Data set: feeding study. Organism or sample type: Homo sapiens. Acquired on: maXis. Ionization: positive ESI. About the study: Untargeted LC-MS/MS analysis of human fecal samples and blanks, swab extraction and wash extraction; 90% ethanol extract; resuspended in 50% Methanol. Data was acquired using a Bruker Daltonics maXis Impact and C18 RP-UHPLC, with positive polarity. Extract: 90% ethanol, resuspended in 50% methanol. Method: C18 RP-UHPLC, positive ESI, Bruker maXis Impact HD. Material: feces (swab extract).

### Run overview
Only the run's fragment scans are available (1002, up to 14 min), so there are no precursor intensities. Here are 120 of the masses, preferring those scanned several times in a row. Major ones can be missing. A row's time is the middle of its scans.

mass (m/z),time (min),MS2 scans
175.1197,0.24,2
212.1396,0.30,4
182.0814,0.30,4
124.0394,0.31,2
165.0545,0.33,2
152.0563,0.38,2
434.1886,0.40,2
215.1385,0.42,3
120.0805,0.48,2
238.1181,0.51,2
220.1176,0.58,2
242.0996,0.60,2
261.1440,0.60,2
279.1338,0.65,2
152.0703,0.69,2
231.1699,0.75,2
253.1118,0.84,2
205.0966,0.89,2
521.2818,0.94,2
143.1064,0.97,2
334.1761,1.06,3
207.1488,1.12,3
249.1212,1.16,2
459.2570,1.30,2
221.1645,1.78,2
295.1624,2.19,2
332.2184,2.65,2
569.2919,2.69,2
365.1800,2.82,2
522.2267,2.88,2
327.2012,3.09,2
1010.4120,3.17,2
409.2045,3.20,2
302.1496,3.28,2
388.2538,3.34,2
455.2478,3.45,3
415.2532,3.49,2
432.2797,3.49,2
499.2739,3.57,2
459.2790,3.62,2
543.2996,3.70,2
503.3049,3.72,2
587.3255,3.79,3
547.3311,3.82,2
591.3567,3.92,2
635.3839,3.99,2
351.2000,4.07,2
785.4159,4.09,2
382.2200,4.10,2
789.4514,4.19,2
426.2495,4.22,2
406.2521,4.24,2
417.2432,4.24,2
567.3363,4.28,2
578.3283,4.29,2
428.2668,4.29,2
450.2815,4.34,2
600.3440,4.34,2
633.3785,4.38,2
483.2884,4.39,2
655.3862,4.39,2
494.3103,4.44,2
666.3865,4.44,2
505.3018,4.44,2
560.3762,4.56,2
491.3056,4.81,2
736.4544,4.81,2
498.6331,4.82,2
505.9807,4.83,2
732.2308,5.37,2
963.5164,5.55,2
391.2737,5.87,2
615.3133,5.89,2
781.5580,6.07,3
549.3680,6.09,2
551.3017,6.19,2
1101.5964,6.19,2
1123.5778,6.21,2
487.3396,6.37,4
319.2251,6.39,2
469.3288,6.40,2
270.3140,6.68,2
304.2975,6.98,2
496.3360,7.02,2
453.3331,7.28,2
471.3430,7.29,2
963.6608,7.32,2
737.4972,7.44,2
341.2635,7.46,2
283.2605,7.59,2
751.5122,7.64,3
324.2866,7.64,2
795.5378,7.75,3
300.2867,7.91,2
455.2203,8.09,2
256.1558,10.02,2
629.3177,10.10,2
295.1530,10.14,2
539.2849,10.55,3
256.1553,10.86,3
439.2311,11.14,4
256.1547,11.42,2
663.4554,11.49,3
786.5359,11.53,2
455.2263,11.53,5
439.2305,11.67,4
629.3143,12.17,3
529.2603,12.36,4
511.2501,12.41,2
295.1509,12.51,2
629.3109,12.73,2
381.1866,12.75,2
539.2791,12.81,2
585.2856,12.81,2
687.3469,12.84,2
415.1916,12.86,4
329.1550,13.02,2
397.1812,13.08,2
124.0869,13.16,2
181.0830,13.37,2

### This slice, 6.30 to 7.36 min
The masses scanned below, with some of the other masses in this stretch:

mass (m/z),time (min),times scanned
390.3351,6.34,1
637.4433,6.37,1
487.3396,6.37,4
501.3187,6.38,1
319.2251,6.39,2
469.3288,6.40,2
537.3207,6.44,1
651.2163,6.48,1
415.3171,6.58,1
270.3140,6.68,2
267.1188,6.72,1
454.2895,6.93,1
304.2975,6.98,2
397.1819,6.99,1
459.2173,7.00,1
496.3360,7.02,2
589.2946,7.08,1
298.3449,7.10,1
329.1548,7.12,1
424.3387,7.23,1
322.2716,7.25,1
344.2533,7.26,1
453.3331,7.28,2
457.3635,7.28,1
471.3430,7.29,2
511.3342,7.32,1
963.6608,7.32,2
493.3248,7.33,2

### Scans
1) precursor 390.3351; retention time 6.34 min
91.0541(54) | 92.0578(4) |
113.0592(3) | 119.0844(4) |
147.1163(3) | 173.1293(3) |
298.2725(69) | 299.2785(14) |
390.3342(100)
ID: Ion C25H44NO2+, likely [M]+ of C25H44NO2; structure open. (p = 0.90).
Chance of each structure for C25H44NO2 [M]+: C[N+](C)(CCCCCCCCCCCCCCCC(=O)O)Cc1ccccc1 (in silico): 18%; benzyl-bis(2-hydroxyethyl)-tetradec-13-enylazanium, C=CCCCCCCCCCCCC[N+](CCO)(CCO)Cc1ccccc1: 7%; none of these: 75%
Peaks: 91.0541: C7H7+; 113.0592: C6H9O2+; 119.0844: C9H11+; 147.1163: C11H15+; 298.2725: C18H36NO2+ (C7H8 lost); 390.3342: precursor

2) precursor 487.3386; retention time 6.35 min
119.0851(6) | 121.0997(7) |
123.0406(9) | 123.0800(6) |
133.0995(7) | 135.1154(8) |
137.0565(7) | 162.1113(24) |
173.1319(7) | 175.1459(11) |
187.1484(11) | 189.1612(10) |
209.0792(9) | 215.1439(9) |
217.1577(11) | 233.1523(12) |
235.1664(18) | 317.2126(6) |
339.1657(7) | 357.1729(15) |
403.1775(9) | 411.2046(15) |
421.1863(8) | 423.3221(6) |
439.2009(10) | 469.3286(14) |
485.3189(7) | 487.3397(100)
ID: Tentative composition C30H47O5+. (p = 0.54).
Peaks: 119.0851: C9H11+; 121.0997: C9H13+; 123.0800: C8H11O+; 133.0995: C10H13+; 135.1154: C10H15+; 173.1319: C13H17+; 175.1459: C13H19+; 187.1484: C14H19+; 189.1612: C14H21+; 209.0792: C11H13O4+; 215.1439: C15H19O+; 217.1577: C15H21O+; 233.1523: C15H21O2+; 235.1664: C15H23O2+; 317.2126: C20H29O3+; 423.3221: C29H43O2+ (CH2O2 + H2O lost); 469.3286: C30H45O4+ (H2O lost); 487.3397: precursor

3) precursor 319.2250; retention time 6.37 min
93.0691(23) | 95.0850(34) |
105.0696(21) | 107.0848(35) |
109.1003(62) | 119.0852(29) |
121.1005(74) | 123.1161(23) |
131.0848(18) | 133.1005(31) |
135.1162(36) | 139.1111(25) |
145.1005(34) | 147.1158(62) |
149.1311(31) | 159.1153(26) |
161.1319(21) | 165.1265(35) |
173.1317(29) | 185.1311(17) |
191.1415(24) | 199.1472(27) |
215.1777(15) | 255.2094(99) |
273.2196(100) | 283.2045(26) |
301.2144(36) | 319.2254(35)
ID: Composition C20H31O3+; not identified further. (p = 1.00). Likely class: Prenol lipids.
Peaks: 93.0691: C7H9+; 95.0850: C7H11+; 105.0696: C8H9+; 107.0848: C8H11+; 109.1003: C8H13+; 119.0852: C9H11+; 121.1005: C9H13+; 123.1161: C9H15+; 131.0848: C10H11+; 133.1005: C10H13+; 135.1162: C10H15+; 139.1111: C9H15O+; 145.1005: C11H13+; 147.1158: C11H15+; 149.1311: C11H17+; 159.1153: C12H15+; 161.1319: C12H17+; 165.1265: C11H17O+; 173.1317: C13H17+; 185.1311: C14H17+; 191.1415: C13H19O+; 199.1472: C15H19+; 215.1777: C16H23+; 255.2094: C19H27+ (CH2O2 + H2O lost); 273.2196: C19H29O+ (CH2O2 lost); 283.2045: C20H27O+ (2 H2O lost); 301.2144: C20H29O2+ (H2O lost); 319.2254: precursor

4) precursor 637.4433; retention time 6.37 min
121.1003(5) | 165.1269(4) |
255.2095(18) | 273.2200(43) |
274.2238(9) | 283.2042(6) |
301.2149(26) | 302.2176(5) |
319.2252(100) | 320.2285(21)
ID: Composition C40H61O6+; not identified further. (p = 1.00).
Peaks: 121.1003: C9H13+; 165.1269: C11H17O+; 255.2095: C19H27+; 273.2200: C19H29O+; 283.2042: C20H27O+; 301.2149: C20H29O2+; 319.2252: C20H31O3+

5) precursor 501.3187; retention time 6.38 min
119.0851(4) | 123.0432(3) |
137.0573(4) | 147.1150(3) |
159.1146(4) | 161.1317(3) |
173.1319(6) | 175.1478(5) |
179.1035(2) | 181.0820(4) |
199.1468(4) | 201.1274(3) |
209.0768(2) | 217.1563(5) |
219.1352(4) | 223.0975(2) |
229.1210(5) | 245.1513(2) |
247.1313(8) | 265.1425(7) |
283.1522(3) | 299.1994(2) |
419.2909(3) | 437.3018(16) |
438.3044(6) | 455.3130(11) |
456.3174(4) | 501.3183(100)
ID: Ion C30H45O6+, likely [M+H]+ of C30H44O6; structure open. (p = 0.96). Likely class: Prenol lipids.
Peaks: 119.0851: C9H11+; 123.0432: C7H7O2+; 147.1150: C11H15+; 159.1146: C12H15+; 161.1317: C12H17+; 173.1319: C13H17+; 175.1478: C13H19+; 199.1468: C15H19+; 201.1274: C14H17O+; 217.1563: C15H21O+; 219.1352: C14H19O2+; 223.0975: C12H15O4+; 229.1210: C15H17O2+; 245.1513: C16H21O2+; 247.1313: C15H19O3+; 265.1425: C15H21O4+; 283.1522: C15H23O5+; 299.1994: C20H27O2+; 419.2909: C29H39O2+; 437.3018: C29H41O3+ (CH2O2 + H2O lost); 455.3130: C29H43O4+ (CH2O2 lost); 501.3183: precursor

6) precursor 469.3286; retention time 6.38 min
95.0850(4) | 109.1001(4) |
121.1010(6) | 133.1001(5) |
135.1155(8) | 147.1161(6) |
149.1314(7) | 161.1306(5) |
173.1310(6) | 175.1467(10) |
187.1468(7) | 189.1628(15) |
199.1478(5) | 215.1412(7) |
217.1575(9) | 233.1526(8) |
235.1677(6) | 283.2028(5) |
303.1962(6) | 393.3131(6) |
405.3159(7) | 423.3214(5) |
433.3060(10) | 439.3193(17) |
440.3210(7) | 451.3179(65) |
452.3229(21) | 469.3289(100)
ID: Tentatively 3-oxoglycyrrhetinic acid, CC1(C(=O)O)CCC2(C)CCC3(C)C(=CC(=O)C4C5(C)CCC(=O)C(C)(C)C5CCC43C)C2C1 or a related isomer (C30H44O4, [M+H]+). (p = 0.65).
Chance of each structure for C30H44O4 [M+H]+: 3-oxoglycyrrhetinic acid, CC1(C(=O)O)CCC2(C)CCC3(C)C(=CC(=O)C4C5(C)CCC(=O)C(C)(C)C5CCC43C)C2C1: 22%; none of these: 78%
Peaks: 95.0850: C7H11+; 109.1001: C8H13+; 121.1010: C9H13+; 133.1001: C10H13+; 135.1155: C10H15+; 147.1161: C11H15+; 149.1314: C11H17+; 161.1306: C12H17+; 173.1310: C13H17+; 175.1467: C13H19+; 187.1468: C14H19+; 189.1628: C14H21+; 199.1478: C15H19+; 215.1412: C15H19O+; 217.1575: C15H21O+; 233.1526: C15H21O2+; 235.1677: C15H23O2+; 283.2028: C20H27O+; 303.1962: C19H27O3+; 393.3131: C28H41O+ (C2H4O3 lost); 405.3159: C29H41O+ (CH2O2 + H2O lost); 423.3214: C29H43O2+ (CH2O2 lost); 433.3060: C30H41O2+ (2 H2O lost); 439.3193: C29H43O3+ (CH2O lost); 451.3179: C30H43O3+ (H2O lost); 469.3289: precursor

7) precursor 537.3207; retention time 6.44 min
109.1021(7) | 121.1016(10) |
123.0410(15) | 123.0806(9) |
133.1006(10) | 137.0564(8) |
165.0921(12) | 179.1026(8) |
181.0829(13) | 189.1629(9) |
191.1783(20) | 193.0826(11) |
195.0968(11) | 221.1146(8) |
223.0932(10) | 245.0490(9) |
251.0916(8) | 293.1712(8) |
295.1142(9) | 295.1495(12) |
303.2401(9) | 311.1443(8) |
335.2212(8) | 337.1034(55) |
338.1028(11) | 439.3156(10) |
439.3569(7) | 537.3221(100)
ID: Small ions: 121.1016 C9H13+, 109.1021 C8H13+. Formula: undetermined. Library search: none.

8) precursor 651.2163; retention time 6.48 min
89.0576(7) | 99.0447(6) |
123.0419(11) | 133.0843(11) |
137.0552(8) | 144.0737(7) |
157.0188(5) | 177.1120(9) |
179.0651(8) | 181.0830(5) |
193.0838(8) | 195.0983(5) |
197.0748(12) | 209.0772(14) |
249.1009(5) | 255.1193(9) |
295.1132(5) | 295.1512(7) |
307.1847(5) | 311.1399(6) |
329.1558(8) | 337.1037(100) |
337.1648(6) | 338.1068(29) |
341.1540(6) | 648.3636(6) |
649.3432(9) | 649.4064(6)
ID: Tentative composition C36H36NaO10+. A better scan would help confirm this. (p = 0.79).
Peaks: 99.0447: C5H7O2+; 137.0552: C6H10NaO2+; 181.0830: C8H14NaO3+; 195.0983: C9H16NaO3+; 209.0772: C9H14NaO4+; 337.1648: C18H25O6+

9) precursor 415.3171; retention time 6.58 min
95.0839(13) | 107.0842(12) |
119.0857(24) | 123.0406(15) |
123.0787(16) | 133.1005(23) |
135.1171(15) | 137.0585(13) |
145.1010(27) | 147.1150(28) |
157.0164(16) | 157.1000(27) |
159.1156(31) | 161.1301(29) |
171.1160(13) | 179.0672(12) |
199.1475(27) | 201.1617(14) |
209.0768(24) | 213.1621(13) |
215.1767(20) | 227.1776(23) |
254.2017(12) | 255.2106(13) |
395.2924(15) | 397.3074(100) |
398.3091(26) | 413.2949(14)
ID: Composition C27H43O3+; not identified further. (p = 1.00).
Peaks: 95.0839: C7H11+; 107.0842: C8H11+; 119.0857: C9H11+; 123.0787: C8H11O+; 133.1005: C10H13+; 135.1171: C10H15+; 137.0585: C8H9O2+; 145.1010: C11H13+; 147.1150: C11H15+; 157.1000: C12H13+; 159.1156: C12H15+; 171.1160: C13H15+; 199.1475: C15H19+; 201.1617: C15H21+; 213.1621: C16H21+; 215.1767: C16H23+; 227.1776: C17H23+; 255.2106: C19H27+; 397.3074: C27H41O2+ (H2O lost)

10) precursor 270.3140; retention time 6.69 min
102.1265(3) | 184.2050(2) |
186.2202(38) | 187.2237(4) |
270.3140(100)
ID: Composition C18H40N+; not identified further. (p = 0.96). Likely class: Organonitrogen compounds. A better scan would help confirm this.
Peaks: 102.1265: C6H16N+; 184.2050: C12H26N+ (C6H14 lost); 186.2202: C12H28N+ (C6H12 lost); 270.3140: precursor

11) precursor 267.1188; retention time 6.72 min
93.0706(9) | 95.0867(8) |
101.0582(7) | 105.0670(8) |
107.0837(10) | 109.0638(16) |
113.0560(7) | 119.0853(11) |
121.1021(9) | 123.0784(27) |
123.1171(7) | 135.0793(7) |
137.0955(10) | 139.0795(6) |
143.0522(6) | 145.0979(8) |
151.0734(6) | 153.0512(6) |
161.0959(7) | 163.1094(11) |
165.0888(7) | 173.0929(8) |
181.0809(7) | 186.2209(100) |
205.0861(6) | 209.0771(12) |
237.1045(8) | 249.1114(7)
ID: Tentative composition C12H20NaO5+. The call may need more than this one scan. Some main peaks are unassigned, so the spectrum may be mixed.

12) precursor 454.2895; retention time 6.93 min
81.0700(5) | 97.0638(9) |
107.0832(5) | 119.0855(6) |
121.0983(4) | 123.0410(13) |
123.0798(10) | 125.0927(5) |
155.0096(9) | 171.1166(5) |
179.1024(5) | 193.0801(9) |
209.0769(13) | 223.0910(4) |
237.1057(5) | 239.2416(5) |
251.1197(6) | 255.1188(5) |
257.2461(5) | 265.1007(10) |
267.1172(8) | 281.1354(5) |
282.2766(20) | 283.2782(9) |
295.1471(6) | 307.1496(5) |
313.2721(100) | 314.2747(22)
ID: LPE 16:0, C21H44NO7P, [M+H]+; lysophosphatidylethanolamine by its class-specific fragments. The spectrum gives chain length, not branching or attachment site.
Peaks: 81.0700: C6H9+; 97.0638: C6H9O+; 119.0855: C9H11+; 123.0798: C8H11O+; 155.0096: C3H8O5P+; 171.1166: C13H15+; 257.2461: C16H33O2+; 282.2766: C18H36NO+; 313.2721: C19H37O3+

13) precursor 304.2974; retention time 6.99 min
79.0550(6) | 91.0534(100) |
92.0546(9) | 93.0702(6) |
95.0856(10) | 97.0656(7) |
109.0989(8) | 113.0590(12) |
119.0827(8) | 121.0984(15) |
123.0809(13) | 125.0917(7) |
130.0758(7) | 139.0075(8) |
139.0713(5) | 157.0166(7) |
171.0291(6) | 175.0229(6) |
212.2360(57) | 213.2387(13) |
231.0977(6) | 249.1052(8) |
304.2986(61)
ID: [M]+ of C21H38N; probably Benzododecinium, CCCCCCCCCCCC[N+](C)(C)Cc1ccccc1 or a near isomer. (p = 0.90). Likely class: Benzene and substituted derivatives. A better scan would help confirm this.
Peaks: 79.0550: C6H7+; 91.0534: C7H7+; 93.0702: C7H9+; 95.0856: C7H11+; 212.2360: C14H30N+ (C7H8 lost); 304.2986: precursor

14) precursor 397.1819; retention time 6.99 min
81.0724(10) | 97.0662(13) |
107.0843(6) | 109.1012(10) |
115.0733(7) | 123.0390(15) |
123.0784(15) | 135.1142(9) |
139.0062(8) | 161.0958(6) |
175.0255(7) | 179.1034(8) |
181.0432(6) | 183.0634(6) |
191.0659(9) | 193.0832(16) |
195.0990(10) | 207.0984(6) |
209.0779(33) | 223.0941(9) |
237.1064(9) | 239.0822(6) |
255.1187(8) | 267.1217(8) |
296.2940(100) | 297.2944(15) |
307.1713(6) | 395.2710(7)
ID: Small ions: 109.1012 C8H13+, 97.0662 C6H9O+. Formula: undetermined. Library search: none.

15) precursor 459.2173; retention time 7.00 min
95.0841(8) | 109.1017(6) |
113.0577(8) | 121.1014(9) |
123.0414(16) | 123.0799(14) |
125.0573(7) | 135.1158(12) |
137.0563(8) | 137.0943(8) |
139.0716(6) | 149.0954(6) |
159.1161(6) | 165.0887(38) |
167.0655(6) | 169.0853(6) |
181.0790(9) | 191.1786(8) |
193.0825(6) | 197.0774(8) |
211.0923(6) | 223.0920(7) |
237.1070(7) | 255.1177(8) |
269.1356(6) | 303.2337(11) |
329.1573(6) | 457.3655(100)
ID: Losses from the precursor: C12H20O10 to 135.1158. Small ions: 121.1014 C9H13+, 109.1017 C8H13+. Formula: undetermined. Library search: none.

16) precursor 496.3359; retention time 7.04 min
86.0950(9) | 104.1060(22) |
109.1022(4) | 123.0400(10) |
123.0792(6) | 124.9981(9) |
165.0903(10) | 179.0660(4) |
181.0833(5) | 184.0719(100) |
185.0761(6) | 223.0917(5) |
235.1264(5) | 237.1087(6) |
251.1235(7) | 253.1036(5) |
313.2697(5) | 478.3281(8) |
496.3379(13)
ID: Level 3: LPC 16:0 | C24H50NO7P | [M+H]+.
Peaks: 86.0950: C5H12N+; 104.1060: C5H14NO+; 109.1022: C8H13+; 123.0792: C8H11O+; 124.9981: C2H6O4P+; 165.0903: C10H13O2+; 181.0833: C10H13O3+; 184.0719: C5H15NO4P+; 313.2697: C19H37O3+; 478.3281: C24H49NO6P+ (H2O lost); 496.3379: precursor

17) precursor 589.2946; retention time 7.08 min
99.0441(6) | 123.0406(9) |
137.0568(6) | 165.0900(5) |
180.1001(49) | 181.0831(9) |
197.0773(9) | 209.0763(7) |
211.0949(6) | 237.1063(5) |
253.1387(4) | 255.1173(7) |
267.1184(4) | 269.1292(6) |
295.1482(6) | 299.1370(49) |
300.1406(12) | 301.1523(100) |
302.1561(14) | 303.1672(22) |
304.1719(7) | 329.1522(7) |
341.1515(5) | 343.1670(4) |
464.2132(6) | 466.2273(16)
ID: Tentative composition C33H41N4O6+. A better scan would help confirm this. (p = 0.74).
Chance of each structure for C33H40N4O6 [M+H]+: C=CC1=C(C)C(Cc2[nH]c(Cc3[nH]c(CC4NC(=O)C(C)=C4C=C)c(C)c3CCC(=O)O)c(CCC(=O)O)c2C)NC1=O: 14%; none of these: 86%
Peaks: 99.0441: C5H7O2+; 123.0406: C2H7N2O4+; 137.0568: C3H9N2O4+; 165.0900: C10H13O2+; 180.1001: C10H14NO2+; 197.0773: C5H13N2O6+; 209.0763: C6H13N2O6+; 237.1063: C8H17N2O6+; 253.1387: C9H21N2O6+; 255.1173: C20H15+; 267.1184: C21H15+; 295.1482: C23H19+; 329.1522: C23H21O2+; 464.2132: C26H30N3O5+; 466.2273: C26H32N3O5+

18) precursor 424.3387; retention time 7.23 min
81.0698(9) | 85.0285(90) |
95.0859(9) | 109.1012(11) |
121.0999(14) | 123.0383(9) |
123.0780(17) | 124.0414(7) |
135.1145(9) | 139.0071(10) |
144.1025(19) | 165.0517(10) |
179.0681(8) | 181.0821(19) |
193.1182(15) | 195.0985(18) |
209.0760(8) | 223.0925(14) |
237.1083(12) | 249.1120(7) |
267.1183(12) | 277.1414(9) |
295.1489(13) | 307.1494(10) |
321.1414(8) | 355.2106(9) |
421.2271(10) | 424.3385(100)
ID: Tentative composition C25H46NO4+.

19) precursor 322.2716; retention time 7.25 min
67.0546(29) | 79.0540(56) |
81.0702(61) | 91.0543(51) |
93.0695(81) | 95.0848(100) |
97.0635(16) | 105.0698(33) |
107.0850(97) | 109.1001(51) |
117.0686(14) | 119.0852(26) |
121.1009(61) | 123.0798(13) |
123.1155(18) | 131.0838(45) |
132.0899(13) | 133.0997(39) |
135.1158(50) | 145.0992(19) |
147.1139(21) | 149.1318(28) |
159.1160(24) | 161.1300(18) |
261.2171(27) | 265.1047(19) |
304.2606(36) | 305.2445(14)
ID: A weak lead: NAE 18:3, C20H35NO2, [M+H]+. (p = 0.56).
Peaks: 67.0546: C5H7+; 79.0540: C6H7+; 81.0702: C6H9+; 91.0543: C7H7+; 93.0695: C7H9+; 95.0848: C7H11+; 97.0635: C6H9O+; 105.0698: C8H9+; 107.0850: C8H11+; 109.1001: C8H13+; 117.0686: C9H9+; 119.0852: C9H11+; 121.1009: C9H13+; 123.0798: C8H11O+; 123.1155: C9H15+; 131.0838: C10H11+; 133.0997: C10H13+; 135.1158: C10H15+; 145.0992: C11H13+; 149.1318: C11H17+; 159.1160: C12H15+; 304.2606: C20H34NO+ (H2O lost); 305.2445: C20H33O2+ (NH3 lost)

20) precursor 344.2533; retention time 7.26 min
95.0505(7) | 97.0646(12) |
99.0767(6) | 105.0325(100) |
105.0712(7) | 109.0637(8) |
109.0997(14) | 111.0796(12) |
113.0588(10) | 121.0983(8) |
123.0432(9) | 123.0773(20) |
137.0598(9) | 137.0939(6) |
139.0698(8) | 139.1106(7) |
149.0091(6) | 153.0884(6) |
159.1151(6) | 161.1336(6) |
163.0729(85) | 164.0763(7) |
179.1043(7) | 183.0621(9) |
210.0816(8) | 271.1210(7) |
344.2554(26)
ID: Elutes with scan 19, and the two masses fit one molecule, C20H35NO2, as [M+H]+ there and [M+Na]+ here. A weak lead: NAE 18:3, C20H35NO2, [M+Na]+. This ion alone may not settle the call. (p = 0.54).
Peaks: 95.0505: C6H7O+; 97.0646: C6H9O+; 105.0712: C8H9+; 111.0796: C7H11O+; 113.0588: C6H9O2+; 123.0432: C7H7O2+; 123.0773: C6H12NaO+; 137.0598: C8H9O2+; 153.0884: C7H14NaO2+; 161.1336: C12H17+; 163.0729: C8H12NaO2+; 344.2554: precursor

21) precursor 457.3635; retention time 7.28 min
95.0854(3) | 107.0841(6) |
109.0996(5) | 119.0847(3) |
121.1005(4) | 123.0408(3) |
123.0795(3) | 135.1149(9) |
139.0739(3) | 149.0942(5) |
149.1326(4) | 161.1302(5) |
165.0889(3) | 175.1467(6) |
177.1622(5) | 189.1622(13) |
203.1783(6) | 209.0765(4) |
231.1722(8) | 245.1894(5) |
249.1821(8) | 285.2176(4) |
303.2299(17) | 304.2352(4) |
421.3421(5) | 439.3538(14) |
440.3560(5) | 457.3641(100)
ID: Ion C30H49O3+, likely [M+H]+ of C30H48O3; structure open. (p = 0.97). Likely class: Prenol lipids.
Peaks: 95.0854: C7H11+; 107.0841: C8H11+; 109.0996: C8H13+; 119.0847: C9H11+; 121.1005: C9H13+; 123.0795: C8H11O+; 135.1149: C10H15+; 139.0739: C8H11O2+; 149.0942: C10H13O+; 149.1326: C11H17+; 161.1302: C12H17+; 165.0889: C10H13O2+; 175.1467: C13H19+; 177.1622: C13H21+; 189.1622: C14H21+; 203.1783: C15H23+; 231.1722: C16H23O+; 245.1894: C17H25O+; 249.1821: C16H25O2+; 285.2176: C20H29O+; 303.2299: C20H31O2+; 421.3421: C30H45O+ (2 H2O lost); 439.3538: C30H47O2+ (H2O lost); 457.3641: precursor

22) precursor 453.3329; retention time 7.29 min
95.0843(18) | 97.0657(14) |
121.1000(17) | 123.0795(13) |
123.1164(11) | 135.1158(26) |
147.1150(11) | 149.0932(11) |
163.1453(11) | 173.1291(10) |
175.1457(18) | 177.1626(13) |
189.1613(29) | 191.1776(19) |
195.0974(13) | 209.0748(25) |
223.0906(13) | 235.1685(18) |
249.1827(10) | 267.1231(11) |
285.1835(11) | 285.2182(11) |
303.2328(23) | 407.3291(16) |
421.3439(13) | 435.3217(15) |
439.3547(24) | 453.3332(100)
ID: Tentative composition C30H45O3+. (p = 0.87).
Peaks: 95.0843: C7H11+; 97.0657: C6H9O+; 121.1000: C9H13+; 123.0795: C8H11O+; 123.1164: C9H15+; 135.1158: C10H15+; 147.1150: C11H15+; 175.1457: C13H19+; 177.1626: C13H21+; 189.1613: C14H21+; 191.1776: C14H23+; 235.1685: C15H23O2+; 249.1827: C16H25O2+; 285.1835: C19H25O2+; 285.2182: C20H29O+; 303.2328: C20H31O2+; 407.3291: C29H43O+ (CH2O2 lost); 435.3217: C30H43O2+ (H2O lost); 453.3332: precursor

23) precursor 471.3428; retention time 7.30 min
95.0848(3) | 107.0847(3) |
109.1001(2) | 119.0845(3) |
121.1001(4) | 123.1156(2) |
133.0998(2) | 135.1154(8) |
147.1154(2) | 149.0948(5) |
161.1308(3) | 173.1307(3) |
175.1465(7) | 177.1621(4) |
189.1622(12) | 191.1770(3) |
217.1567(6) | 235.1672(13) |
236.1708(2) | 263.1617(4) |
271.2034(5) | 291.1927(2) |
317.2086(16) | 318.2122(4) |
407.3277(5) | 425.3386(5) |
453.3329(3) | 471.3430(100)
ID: Composition C30H47O4+; not identified further. (p = 1.00).
Peaks: 95.0848: C7H11+; 107.0847: C8H11+; 109.1001: C8H13+; 119.0845: C9H11+; 121.1001: C9H13+; 123.1156: C9H15+; 133.0998: C10H13+; 135.1154: C10H15+; 147.1154: C11H15+; 149.0948: C10H13O+; 161.1308: C12H17+; 173.1307: C13H17+; 175.1465: C13H19+; 177.1621: C13H21+; 189.1622: C14H21+; 191.1770: C14H23+; 217.1567: C15H21O+; 235.1672: C15H23O2+; 263.1617: C16H23O3+; 271.2034: C19H27O+; 291.1927: C18H27O3+; 317.2086: C20H29O3+; 407.3277: C29H43O+ (CH2O2 + H2O lost); 425.3386: C29H45O2+ (CH2O2 lost); 453.3329: C30H45O3+ (H2O lost); 471.3430: precursor

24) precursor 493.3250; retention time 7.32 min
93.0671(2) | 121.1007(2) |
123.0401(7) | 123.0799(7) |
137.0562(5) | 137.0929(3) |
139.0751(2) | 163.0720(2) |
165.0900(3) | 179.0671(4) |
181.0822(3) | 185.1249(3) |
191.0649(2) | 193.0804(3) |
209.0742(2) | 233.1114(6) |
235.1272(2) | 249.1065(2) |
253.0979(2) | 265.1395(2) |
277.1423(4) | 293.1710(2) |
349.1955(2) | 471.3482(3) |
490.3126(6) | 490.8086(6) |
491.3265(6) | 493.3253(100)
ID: [M+Na]+ of C30H46O4, probably enoxolone, CC1(C(=O)O)CCC2(C)CCC3(C)C(=CC(=O)C4C5(C)CCC(O)C(C)(C)C5CCC43C)C2C1. This ion alone may not settle the call. (p = 0.80).
Peaks: 121.1007: C9H13+; 123.0401: C5H8NaO2+; 123.0799: C8H11O+; 137.0562: C6H10NaO2+; 137.0929: C7H14NaO+; 139.0751: C8H11O2+; 163.0720: C8H12NaO2+; 165.0900: C10H13O2+; 179.0671: C8H12NaO3+; 181.0822: C8H14NaO3+; 235.1272: C12H20NaO3+; 249.1065: C12H18NaO4+; 265.1395: C13H22NaO4+; 493.3253: precursor

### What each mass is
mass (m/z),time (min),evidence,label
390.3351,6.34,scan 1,probably C25H44NO2 [M]+
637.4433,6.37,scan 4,C40H61O6+
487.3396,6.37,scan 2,tentatively C30H47O5+
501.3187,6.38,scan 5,probably C30H44O6 [M+H]+
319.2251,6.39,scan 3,C20H31O3+
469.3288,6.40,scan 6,"tentatively 3-oxoglycyrrhetinic acid or an isomer, C30H44O4 [M+H]+"
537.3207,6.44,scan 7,unassigned
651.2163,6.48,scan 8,tentatively C36H36NaO10+
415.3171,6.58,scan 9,C27H43O3+
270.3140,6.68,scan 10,probably C18H40N+
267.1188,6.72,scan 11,tentatively C12H20NaO5+ (the spectrum may be mixed)
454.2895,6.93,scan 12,"LPE 16:0, C21H44NO7P [M+H]+"
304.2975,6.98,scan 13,"likely Benzododecinium or an isomer, C21H38N [M]+, usually a lab contaminant"
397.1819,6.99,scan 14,unassigned
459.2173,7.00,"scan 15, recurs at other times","unassigned (perhaps background, or a peak's tail)"
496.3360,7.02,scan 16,"LPC 16:0, C24H50NO7P [M+H]+"
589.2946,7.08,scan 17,tentatively C33H41N4O6+
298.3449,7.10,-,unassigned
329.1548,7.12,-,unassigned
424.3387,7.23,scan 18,tentatively C25H46NO4+
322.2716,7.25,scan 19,"tentatively NAE 18:3, C20H35NO2 [M+H]+"
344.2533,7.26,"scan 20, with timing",probably [M+Na]+ of the molecule that gives 322.2716 (tentatively NAE 18:3)
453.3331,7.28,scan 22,tentatively C30H45O3+
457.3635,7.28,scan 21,probably C30H48O3 [M+H]+
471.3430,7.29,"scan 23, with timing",probably [M+H]+ of the molecule that gives 493.3248 (likely enoxolone)
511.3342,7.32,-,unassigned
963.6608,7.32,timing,probably [2M+Na]+ of the molecule that gives 493.3248 (likely enoxolone)
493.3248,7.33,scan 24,"likely enoxolone, C30H46O4 [M+Na]+"

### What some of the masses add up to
- At 7.25 min, 2 masses probably come from one molecule, tentatively NAE 18:3 (C20H35NO2): 322.2716 [M+H]+ and 344.2533 [M+Na]+.
- At 7.33 min, 3 masses probably come from one molecule, likely enoxolone (C30H46O4): 493.3248 [M+Na]+, 471.3430 [M+H]+ and 963.6608 [2M+Na]+.